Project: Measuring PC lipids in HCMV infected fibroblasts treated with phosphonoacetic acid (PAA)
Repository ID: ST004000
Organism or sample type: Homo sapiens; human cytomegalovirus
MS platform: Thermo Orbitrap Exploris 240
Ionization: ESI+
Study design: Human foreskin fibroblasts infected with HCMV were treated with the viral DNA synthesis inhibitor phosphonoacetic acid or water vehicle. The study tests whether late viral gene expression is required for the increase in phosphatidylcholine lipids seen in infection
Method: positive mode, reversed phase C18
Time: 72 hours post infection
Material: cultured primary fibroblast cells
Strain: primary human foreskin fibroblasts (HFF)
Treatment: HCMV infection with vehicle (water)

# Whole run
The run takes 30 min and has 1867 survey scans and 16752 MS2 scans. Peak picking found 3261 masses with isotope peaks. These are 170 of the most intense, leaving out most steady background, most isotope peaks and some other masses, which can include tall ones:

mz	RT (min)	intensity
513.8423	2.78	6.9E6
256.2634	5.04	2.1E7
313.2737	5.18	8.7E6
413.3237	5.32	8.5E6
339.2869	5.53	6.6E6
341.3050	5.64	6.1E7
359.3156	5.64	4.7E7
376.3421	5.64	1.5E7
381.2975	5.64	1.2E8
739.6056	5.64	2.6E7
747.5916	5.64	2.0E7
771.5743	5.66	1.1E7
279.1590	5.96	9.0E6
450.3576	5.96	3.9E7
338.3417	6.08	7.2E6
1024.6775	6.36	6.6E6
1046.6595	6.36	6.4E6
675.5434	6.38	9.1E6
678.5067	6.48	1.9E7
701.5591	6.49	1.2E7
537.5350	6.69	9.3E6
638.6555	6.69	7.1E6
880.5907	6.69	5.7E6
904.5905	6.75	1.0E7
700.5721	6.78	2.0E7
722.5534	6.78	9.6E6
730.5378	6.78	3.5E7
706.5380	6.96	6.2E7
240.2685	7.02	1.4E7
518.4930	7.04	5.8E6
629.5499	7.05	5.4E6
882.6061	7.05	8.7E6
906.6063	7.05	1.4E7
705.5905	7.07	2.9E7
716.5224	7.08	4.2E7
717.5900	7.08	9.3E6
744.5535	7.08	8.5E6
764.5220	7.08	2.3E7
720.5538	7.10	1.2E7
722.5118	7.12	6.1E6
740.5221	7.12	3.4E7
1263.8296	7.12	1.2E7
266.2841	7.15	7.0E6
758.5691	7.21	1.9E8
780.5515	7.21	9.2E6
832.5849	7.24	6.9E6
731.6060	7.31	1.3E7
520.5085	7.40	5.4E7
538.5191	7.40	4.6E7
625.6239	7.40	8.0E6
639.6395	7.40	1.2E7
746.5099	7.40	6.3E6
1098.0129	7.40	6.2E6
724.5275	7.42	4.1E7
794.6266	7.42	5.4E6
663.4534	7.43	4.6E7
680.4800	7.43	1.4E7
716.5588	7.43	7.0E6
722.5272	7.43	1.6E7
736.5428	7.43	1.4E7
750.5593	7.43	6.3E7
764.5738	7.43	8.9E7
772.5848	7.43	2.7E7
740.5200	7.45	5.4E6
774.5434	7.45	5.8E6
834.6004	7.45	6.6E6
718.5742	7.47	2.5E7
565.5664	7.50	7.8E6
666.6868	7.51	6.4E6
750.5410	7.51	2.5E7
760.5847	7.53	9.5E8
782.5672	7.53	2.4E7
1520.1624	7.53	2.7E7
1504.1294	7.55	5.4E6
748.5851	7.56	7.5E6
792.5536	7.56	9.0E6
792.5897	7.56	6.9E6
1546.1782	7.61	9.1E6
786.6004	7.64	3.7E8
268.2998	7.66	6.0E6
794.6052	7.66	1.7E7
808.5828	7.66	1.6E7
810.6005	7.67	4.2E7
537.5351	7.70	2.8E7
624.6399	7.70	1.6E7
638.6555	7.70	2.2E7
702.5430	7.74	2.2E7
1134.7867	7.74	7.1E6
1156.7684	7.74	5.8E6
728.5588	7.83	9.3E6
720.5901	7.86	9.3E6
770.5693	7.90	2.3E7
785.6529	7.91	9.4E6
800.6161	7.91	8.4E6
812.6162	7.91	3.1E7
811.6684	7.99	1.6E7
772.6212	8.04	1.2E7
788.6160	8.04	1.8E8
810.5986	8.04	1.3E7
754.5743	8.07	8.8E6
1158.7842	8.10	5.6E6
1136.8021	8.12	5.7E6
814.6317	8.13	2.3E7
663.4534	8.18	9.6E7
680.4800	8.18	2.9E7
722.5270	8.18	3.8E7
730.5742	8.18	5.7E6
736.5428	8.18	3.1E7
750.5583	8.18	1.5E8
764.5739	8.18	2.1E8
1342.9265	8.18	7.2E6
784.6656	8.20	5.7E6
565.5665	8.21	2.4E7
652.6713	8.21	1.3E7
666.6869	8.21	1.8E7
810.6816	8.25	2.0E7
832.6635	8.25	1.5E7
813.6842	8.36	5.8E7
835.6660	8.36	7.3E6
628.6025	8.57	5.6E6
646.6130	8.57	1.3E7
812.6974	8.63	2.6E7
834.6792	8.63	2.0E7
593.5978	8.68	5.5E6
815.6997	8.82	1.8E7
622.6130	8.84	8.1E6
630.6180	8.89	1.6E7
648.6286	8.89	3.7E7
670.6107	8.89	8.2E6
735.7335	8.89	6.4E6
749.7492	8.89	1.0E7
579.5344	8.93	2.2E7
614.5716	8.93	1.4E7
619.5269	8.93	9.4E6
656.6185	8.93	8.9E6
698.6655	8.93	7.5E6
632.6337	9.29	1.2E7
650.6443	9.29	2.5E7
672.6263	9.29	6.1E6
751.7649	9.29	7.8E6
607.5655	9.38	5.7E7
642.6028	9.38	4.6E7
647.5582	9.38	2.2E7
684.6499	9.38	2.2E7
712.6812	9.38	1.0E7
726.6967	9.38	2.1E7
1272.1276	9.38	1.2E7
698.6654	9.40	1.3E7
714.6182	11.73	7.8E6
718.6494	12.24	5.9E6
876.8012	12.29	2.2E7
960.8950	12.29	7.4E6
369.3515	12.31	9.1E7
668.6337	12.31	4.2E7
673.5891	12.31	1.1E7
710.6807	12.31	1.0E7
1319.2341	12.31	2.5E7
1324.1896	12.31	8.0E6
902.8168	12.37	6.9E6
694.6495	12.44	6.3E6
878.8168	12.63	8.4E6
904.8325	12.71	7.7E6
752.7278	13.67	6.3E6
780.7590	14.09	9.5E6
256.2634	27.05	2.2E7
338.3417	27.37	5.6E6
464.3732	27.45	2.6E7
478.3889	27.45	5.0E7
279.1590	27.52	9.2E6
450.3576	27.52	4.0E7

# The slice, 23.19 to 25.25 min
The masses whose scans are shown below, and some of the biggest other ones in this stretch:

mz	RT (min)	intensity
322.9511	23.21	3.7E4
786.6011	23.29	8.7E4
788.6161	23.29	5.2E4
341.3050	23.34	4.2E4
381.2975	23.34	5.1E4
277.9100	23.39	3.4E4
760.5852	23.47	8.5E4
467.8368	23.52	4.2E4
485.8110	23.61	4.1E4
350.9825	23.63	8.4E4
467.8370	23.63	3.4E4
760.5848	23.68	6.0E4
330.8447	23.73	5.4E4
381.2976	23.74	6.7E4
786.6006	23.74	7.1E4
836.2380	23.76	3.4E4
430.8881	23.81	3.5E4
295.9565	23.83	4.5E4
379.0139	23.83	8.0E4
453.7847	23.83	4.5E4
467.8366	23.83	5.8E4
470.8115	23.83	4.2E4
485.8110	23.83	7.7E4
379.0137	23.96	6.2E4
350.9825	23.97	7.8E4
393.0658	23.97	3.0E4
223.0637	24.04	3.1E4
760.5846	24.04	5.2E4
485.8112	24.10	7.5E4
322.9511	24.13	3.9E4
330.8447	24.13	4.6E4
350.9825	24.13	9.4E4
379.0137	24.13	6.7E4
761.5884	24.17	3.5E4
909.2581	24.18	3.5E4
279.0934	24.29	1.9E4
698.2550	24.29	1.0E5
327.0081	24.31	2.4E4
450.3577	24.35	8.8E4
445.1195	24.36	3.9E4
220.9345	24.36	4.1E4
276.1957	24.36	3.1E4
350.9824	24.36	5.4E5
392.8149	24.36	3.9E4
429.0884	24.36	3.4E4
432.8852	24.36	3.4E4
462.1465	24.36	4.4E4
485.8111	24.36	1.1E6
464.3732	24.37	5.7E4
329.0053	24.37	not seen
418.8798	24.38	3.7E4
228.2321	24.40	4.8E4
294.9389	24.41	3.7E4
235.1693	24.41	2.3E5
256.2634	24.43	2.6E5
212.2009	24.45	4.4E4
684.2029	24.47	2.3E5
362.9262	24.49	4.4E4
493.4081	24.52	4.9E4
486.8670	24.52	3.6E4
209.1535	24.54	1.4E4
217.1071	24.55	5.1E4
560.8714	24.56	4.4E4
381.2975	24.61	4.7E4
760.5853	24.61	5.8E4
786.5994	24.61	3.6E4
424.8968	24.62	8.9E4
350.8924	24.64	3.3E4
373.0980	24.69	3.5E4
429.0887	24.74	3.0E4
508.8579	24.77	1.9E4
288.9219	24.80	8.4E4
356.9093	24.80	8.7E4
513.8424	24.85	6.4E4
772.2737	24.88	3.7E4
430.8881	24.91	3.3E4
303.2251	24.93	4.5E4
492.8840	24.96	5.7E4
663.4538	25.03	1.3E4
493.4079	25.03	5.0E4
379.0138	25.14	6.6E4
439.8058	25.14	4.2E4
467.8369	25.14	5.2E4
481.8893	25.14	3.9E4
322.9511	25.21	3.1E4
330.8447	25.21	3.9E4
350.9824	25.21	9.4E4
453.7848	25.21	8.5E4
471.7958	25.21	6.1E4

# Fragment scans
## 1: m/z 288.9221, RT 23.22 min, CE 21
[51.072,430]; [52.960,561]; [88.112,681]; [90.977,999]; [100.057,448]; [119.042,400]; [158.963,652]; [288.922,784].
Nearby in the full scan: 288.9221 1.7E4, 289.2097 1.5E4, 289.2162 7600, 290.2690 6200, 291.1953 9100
Likely inorganic or metal-containing ion. This scan alone may not settle the call. (p = 0.78) The spectrum may be mixed.

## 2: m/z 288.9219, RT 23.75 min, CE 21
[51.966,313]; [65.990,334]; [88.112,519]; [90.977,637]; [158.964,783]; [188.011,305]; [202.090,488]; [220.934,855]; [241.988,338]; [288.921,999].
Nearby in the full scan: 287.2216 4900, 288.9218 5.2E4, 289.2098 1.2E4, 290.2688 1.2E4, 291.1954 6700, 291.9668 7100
Likely inorganic or metal-containing ion. (p = 0.80)

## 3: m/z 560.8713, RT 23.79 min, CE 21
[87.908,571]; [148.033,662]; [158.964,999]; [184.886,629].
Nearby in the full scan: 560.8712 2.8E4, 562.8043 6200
Likely inorganic or metal-containing ion. (p = 0.65)

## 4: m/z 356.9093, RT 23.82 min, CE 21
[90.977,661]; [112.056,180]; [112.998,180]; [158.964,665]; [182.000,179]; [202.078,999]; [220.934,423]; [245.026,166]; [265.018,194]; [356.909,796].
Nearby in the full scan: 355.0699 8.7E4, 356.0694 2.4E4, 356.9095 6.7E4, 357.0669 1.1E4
Likely inorganic or metal-containing ion. (p = 0.80)

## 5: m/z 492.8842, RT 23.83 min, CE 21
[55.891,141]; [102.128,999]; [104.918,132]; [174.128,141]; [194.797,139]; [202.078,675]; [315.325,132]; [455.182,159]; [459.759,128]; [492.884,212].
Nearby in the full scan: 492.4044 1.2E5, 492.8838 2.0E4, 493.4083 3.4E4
No confident formula. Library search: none. The spectrum may be mixed.

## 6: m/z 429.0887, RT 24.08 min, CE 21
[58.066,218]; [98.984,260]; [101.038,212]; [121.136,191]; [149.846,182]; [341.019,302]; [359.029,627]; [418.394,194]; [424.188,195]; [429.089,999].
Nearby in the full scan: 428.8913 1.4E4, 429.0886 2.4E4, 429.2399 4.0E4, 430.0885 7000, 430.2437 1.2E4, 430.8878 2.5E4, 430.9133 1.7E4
Likely siloxane background ion. This scan alone may not settle the call. (p = 0.93) The spectrum may be mixed.

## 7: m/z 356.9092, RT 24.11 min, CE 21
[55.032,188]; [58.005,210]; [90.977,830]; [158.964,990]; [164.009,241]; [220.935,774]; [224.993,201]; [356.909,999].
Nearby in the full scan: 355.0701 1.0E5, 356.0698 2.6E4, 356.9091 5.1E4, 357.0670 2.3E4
Likely inorganic or metal-containing ion. (p = 0.80)

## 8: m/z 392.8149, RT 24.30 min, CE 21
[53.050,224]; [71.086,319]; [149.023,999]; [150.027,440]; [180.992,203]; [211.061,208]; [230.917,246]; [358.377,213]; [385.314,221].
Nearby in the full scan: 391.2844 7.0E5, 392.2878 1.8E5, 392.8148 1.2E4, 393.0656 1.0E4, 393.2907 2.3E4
No confident formula. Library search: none. The spectrum may be mixed.

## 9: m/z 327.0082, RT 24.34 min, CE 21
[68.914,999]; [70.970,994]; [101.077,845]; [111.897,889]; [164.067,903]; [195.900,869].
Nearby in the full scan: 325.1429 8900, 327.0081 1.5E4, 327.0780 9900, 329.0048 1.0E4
Likely inorganic or metal-containing ion. (p = 0.65)

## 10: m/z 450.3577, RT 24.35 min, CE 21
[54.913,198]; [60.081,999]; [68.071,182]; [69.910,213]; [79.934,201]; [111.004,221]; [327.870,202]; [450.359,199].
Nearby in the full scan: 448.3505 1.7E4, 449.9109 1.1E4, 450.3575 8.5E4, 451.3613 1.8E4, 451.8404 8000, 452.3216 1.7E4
Ion formula probably C27H48NO4+. This scan alone may not settle the call.

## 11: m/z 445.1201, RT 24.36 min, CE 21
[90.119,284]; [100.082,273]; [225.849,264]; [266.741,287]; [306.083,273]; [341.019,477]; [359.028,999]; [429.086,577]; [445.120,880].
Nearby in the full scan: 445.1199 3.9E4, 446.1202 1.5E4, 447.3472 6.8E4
Likely siloxane background ion. This scan alone may not settle the call. (p = 0.93)

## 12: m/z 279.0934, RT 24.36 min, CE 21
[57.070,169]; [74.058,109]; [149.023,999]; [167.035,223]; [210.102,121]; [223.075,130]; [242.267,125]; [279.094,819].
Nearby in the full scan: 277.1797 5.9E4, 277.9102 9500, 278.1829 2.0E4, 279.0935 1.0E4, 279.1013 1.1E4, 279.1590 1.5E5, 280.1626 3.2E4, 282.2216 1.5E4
Ion formula probably C18H16OP+. This scan alone may not settle the call. Much of the strong signal is not assigned to this ion. The spectrum may be mixed.

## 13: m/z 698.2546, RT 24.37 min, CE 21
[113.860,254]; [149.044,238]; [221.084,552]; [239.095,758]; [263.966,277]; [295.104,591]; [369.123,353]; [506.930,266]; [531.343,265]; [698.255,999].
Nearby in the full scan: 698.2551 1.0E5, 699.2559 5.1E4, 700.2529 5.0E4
Likely siloxane background ion. (p = 0.95)

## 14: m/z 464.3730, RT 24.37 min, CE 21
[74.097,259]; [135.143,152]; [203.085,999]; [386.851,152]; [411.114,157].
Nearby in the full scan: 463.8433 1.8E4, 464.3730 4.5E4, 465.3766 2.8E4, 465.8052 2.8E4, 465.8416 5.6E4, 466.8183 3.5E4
Ion formula probably C28H50NO4+.

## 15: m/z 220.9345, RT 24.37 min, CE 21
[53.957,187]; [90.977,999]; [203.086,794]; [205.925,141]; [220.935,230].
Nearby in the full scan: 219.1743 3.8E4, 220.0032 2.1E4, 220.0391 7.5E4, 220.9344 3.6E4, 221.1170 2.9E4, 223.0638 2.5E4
Likely inorganic or metal-containing ion. (p = 0.65)

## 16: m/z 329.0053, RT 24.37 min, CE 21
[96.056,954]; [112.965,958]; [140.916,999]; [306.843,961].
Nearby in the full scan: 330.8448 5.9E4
Likely inorganic or metal-containing ion. (p = 0.65)

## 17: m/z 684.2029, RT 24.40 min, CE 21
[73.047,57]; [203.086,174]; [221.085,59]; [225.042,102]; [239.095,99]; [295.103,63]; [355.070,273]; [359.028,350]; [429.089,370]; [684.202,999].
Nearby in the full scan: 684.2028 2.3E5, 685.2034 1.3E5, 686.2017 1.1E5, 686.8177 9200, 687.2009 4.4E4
Likely siloxane background ion. (p = 0.95)

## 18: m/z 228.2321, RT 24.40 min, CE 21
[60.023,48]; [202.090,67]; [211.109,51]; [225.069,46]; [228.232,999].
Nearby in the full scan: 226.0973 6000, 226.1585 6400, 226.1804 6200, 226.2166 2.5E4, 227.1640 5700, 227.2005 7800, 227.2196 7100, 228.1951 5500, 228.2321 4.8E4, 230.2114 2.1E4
Ion formula probably C14H30NO+. This scan alone may not settle the call.

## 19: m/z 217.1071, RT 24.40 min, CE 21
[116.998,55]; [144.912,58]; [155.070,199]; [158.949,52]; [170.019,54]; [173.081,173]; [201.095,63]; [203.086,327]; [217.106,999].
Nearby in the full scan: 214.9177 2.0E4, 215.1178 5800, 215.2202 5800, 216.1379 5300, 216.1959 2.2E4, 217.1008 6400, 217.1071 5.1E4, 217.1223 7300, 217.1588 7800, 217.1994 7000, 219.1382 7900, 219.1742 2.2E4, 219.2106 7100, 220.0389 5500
No confident formula. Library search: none.

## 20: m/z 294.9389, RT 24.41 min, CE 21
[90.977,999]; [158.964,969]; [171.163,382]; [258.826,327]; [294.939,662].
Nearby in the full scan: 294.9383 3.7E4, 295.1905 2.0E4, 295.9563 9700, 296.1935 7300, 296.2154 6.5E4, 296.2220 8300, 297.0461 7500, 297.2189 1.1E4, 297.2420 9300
Likely salt cluster ion. (p = 0.65)

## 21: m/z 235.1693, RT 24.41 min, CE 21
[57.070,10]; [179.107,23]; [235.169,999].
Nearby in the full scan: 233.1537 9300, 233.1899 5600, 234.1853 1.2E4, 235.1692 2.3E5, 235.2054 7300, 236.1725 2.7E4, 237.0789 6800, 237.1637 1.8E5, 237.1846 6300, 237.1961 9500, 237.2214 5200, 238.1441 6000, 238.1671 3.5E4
[M+H]+ of C15H22O2; a weak lead is 3,5-Ditert-butyl-4-hydroxybenzaldehyde, CC(C)(C)c1cc(C=O)cc(C(C)(C)C)c1O or something close to it. (p = 0.59).
Possible structures for C15H22O2 [M+H]+ (probability): 3,5-Ditert-butyl-4-hydroxybenzaldehyde, CC(C)(C)c1cc(C=O)cc(C(C)(C)C)c1O (44%) | 3,5-Di-tert-butylsalicylaldehyde, CC(C)(C)c1cc(C=O)c(O)c(C(C)(C)C)c1 (6%) | other (50%)
Annotated peaks: 57.070: C4H9+ | 179.107: C11H15O2+ | 235.169: C15H23O2+ precursor

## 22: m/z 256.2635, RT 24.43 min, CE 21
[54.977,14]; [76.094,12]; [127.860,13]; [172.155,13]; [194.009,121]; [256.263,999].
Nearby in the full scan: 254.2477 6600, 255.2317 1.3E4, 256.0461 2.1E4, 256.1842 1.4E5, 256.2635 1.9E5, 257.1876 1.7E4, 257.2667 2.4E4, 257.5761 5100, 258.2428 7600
Ion formula probably C16H34NO+.

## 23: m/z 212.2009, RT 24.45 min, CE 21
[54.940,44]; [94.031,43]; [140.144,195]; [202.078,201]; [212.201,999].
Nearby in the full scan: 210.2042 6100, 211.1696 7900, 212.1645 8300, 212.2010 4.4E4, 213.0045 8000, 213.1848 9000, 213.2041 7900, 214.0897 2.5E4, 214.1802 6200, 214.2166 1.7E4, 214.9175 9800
Ion formula probably C13H26NO+. This scan alone may not settle the call.

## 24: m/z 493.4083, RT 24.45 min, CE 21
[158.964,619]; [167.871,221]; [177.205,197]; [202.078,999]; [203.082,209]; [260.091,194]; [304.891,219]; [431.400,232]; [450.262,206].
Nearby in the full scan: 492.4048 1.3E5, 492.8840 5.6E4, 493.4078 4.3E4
Ion formula probably C30H54NO4+. What was isolated is the M+1 isotope of that ion. The spectrum may be mixed.

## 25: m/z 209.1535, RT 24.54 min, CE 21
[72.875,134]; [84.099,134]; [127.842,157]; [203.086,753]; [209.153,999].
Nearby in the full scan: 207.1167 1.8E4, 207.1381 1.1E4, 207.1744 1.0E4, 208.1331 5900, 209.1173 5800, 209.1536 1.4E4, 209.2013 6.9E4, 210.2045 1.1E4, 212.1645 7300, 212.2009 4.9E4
Ion formula probably C13H21O2+. The spectrum may be mixed.

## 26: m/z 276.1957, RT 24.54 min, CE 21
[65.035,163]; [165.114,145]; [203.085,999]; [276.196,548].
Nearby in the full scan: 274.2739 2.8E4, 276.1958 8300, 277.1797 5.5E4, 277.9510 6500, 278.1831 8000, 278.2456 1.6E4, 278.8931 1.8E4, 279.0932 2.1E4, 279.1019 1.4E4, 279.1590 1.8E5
Ion formula probably C17H26NO2+. Much of the strong signal is not assigned to this ion.

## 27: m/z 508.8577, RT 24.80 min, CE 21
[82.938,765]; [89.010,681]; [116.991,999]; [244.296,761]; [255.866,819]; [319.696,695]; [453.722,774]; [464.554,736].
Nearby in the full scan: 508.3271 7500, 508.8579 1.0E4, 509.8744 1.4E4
Likely inorganic or metal-containing ion. (p = 0.65)

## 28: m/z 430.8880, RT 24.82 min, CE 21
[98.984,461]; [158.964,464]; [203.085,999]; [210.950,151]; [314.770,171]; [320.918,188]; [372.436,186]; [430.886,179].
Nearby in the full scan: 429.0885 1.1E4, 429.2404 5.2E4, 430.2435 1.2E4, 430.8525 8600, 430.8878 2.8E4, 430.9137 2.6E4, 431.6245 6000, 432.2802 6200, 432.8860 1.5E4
Likely inorganic or metal-containing ion. This scan alone may not settle the call. (p = 0.78) The spectrum may be mixed.

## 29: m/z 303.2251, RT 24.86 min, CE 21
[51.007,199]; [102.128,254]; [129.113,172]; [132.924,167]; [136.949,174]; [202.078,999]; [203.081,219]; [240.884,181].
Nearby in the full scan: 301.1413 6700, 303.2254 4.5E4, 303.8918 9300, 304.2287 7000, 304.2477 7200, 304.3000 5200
No confident formula. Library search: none.

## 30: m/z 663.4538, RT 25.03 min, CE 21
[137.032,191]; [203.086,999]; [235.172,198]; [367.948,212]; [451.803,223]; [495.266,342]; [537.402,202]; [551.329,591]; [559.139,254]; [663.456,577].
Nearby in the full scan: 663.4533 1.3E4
[M+H]+ of C42H63O4P; a weak lead is Tris(2,4-di-tert-butylphenyl)phosphate, CC(C)(C)c1ccc(OP(=O)(Oc2ccc(C(C)(C)C)cc2C(C)(C)C)Oc2ccc(C(C)(C)C)cc2C(C)(C)C)c(C(C)(C)C)c1 or something close to it. (p = 0.51).
Possible structures for C42H63O4P [M+H]+ (probability): Tris(2,4-di-tert-butylphenyl)phosphate, CC(C)(C)c1ccc(OP(=O)(Oc2ccc(C(C)(C)C)cc2C(C)(C)C)Oc2ccc(C(C)(C)C)cc2C(C)(C)C)c(C(C)(C)C)c1 (36%) | other (64%)
Annotated peaks: 203.086: C16H11+ | 495.266: C30H40O4P+ | 551.329: C34H48O4P+ | 663.456: C42H64O4P+ precursor

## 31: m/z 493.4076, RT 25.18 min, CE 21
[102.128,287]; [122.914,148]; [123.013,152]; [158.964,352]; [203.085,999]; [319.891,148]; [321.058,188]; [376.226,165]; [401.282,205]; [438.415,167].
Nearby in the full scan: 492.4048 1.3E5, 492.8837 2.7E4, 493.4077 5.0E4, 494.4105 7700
Ion formula probably C30H54NO4+. What was isolated is the M+1 isotope of that ion.

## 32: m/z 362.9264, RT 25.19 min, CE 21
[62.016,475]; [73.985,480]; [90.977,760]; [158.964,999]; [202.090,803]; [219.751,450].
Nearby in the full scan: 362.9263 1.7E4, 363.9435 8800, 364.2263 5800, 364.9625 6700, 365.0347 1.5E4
Likely salt cluster ion. (p = 0.65)

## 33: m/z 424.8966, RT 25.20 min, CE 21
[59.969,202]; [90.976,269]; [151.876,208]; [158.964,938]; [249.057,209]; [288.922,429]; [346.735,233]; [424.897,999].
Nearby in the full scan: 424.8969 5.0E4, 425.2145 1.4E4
Likely inorganic or metal-containing ion. (p = 0.80)

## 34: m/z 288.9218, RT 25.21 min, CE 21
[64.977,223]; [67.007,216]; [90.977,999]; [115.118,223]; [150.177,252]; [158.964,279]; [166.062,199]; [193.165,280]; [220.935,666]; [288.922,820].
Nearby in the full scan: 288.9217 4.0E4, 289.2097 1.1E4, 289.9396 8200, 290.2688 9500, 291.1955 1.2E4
Likely inorganic or metal-containing ion. This scan alone may not settle the call. (p = 0.78)

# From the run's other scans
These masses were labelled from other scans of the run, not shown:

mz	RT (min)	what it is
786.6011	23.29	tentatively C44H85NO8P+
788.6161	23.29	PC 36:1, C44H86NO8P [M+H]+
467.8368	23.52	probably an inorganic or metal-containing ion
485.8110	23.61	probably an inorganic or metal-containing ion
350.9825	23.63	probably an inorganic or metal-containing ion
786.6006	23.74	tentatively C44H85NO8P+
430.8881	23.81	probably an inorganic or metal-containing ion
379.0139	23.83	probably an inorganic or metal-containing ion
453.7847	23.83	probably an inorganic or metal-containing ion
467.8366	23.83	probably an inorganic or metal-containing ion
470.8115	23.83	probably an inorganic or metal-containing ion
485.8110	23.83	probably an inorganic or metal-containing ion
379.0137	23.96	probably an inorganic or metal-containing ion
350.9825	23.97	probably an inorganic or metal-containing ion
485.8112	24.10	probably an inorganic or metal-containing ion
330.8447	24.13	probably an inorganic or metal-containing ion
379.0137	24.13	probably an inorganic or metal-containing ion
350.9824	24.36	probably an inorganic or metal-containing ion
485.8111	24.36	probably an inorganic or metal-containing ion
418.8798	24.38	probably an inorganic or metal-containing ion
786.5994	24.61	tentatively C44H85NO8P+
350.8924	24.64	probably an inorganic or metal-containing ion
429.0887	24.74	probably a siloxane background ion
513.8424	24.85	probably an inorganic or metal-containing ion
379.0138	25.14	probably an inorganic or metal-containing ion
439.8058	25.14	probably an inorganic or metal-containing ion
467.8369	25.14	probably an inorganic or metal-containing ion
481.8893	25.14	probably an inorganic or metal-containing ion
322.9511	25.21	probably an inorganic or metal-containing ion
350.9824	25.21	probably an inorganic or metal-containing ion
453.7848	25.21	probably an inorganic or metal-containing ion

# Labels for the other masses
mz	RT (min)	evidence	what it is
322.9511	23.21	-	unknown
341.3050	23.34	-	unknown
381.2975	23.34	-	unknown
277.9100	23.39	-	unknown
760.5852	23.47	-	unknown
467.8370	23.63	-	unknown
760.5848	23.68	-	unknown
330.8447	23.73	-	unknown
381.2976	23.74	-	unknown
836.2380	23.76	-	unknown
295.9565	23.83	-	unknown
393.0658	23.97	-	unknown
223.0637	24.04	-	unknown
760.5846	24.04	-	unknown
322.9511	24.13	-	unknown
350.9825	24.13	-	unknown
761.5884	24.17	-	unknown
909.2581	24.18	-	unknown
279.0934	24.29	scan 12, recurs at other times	tentatively C18H16OP+ (the spectrum may be mixed) (perhaps background, or a peak's tail)
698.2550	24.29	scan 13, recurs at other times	probably a siloxane background ion (perhaps background, or a peak's tail)
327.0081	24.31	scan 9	probably an inorganic or metal-containing ion
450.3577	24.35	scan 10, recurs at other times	tentatively C27H48NO4+ (perhaps background, or a peak's tail)
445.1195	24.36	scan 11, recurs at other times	probably a siloxane background ion (perhaps background, or a peak's tail)
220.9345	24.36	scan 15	probably an inorganic or metal-containing ion
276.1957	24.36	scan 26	tentatively C17H26NO2+ (the spectrum may be mixed)
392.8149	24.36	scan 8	unknown
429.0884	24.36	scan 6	probably a siloxane background ion
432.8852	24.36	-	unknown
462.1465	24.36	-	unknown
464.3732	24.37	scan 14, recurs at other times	tentatively C28H50NO4+ (perhaps background, or a peak's tail)
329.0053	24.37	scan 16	probably an inorganic or metal-containing ion (not in the survey scan, so doubtful)
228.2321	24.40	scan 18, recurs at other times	tentatively C14H30NO+ (perhaps background, or a peak's tail)
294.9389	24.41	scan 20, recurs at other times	probably a salt cluster ion (perhaps background, or a peak's tail)
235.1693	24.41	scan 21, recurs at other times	tentatively 3,5-Ditert-butyl-4-hydroxybenzaldehyde or an isomer, C15H22O2 [M+H]+, usually a lab contaminant (perhaps background, or a peak's tail)
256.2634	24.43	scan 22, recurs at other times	tentatively C16H34NO+ (perhaps background, or a peak's tail)
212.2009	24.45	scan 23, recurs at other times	tentatively C13H26NO+ (perhaps background, or a peak's tail)
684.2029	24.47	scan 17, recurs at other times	probably a siloxane background ion (perhaps background, or a peak's tail)
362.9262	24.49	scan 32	probably a salt cluster ion
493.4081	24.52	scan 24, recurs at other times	perhaps an isotope peak of C30H54NO4+ (perhaps background, or a peak's tail)
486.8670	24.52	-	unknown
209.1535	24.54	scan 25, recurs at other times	tentatively C13H21O2+ (the spectrum may be mixed) (perhaps background, or a peak's tail)
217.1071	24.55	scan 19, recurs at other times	unknown (perhaps background, or a peak's tail)
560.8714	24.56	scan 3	probably an inorganic or metal-containing ion
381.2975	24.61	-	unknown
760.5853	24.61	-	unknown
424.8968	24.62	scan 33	probably an inorganic or metal-containing ion
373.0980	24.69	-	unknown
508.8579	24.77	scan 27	probably an inorganic or metal-containing ion
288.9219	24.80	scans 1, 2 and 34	probably an inorganic or metal-containing ion
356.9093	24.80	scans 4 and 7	probably an inorganic or metal-containing ion
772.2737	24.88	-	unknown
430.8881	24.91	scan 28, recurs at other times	probably an inorganic or metal-containing ion (perhaps background, or a peak's tail)
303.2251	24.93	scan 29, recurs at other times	unknown (perhaps background, or a peak's tail)
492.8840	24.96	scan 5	unknown
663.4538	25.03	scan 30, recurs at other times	tentatively Tris(2,4-di-tert-butylphenyl)phosphate or an isomer, C42H63O4P [M+H]+, usually a lab contaminant (perhaps background, or a peak's tail)
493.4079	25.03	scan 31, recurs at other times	perhaps an isotope peak of C30H54NO4+ (perhaps background, or a peak's tail)
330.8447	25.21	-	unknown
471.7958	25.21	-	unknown